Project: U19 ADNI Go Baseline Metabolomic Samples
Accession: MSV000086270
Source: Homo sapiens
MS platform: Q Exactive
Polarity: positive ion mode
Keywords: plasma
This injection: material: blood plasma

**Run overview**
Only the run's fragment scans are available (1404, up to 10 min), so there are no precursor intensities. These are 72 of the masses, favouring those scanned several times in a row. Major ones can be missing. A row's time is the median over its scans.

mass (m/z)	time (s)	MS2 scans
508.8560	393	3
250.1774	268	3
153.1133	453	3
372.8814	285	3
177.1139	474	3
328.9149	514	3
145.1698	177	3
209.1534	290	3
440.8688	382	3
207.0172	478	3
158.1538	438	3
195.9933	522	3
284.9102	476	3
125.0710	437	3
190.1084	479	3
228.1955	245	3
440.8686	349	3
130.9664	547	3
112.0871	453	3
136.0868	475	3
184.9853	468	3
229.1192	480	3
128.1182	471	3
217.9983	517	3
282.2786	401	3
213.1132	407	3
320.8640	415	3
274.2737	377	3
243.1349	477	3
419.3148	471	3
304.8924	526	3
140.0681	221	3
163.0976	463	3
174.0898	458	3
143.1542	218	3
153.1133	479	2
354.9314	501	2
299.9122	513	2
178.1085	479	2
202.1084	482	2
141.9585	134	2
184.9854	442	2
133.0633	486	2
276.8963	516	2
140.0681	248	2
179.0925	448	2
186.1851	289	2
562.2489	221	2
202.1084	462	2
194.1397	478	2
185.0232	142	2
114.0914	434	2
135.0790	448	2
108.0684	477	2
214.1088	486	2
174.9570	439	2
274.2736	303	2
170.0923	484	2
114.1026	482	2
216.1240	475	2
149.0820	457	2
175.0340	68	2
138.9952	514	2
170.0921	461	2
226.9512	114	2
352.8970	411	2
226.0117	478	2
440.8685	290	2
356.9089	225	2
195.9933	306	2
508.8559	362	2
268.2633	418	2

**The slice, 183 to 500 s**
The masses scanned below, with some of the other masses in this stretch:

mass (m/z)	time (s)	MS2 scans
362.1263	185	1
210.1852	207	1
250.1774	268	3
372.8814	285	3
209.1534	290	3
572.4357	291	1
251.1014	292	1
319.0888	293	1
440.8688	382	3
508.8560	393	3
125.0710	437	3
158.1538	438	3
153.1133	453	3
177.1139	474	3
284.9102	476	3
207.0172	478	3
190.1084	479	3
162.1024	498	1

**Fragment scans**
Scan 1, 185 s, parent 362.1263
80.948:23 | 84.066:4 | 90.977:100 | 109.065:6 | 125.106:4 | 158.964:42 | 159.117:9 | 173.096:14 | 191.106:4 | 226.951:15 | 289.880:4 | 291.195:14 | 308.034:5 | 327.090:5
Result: Low-mass fragments fit 173.096 C12H13O+, 159.117 C12H15+, 109.065 C7H9O+.

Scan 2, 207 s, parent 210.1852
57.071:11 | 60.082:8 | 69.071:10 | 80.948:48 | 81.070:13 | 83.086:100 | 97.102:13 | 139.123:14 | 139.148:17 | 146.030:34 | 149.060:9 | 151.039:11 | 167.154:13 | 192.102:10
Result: Assigned ions: 139.148 C10H19+, 97.102 C7H13+, 83.086 C6H11+, 81.070 C6H9+, 69.071 C5H9+, 57.071 C4H9+. Tentative composition C13H24NO+.

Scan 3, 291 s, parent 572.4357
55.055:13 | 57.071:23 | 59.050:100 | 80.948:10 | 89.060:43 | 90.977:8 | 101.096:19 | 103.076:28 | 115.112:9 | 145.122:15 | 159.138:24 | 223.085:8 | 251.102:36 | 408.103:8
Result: Peaks explained: 103.076 C5H11O2+, 89.060 C4H9O2+, 59.050 C3H7O+. C28H62NO10+; most likely C28H58O10 as [M+NH4]+. No structure assigned. Class: Organooxygen compounds.

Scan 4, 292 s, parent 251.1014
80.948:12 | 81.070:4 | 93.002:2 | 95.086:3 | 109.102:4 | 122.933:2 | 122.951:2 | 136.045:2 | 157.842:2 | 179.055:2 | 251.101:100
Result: Low-mass fragments fit 109.102 C8H13+, 95.086 C7H11+, 81.070 C6H9+.

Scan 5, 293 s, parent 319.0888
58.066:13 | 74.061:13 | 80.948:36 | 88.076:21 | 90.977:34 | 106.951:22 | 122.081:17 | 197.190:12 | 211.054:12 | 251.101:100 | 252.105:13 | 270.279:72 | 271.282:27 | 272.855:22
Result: Low-mass fragments fit 122.081 C4H12NO3+, 88.076 C4H10NO+.

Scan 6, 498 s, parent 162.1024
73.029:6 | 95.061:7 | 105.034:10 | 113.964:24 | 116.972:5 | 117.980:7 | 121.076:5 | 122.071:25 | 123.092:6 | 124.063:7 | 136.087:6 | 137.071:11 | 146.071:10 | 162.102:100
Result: Fragments: 146.071 C8H8N3+, 122.071 C6H8N3+, 95.061 C5H7N2+. Tentative composition C9H12N3+.

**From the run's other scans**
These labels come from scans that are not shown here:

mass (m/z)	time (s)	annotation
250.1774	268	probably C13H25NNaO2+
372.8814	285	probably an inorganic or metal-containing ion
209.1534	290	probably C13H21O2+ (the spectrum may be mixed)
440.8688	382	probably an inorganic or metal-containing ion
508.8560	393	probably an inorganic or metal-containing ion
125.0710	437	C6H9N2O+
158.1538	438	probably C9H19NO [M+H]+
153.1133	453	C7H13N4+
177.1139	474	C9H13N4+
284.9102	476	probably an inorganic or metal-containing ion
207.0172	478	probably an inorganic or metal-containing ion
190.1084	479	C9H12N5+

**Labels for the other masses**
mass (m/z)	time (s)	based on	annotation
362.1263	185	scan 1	no label
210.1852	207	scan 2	tentatively C13H24NO+
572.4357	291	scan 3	probably C28H58O10 [M+NH4]+
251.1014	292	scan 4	no label
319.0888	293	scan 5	no label
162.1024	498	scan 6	tentatively C9H12N3+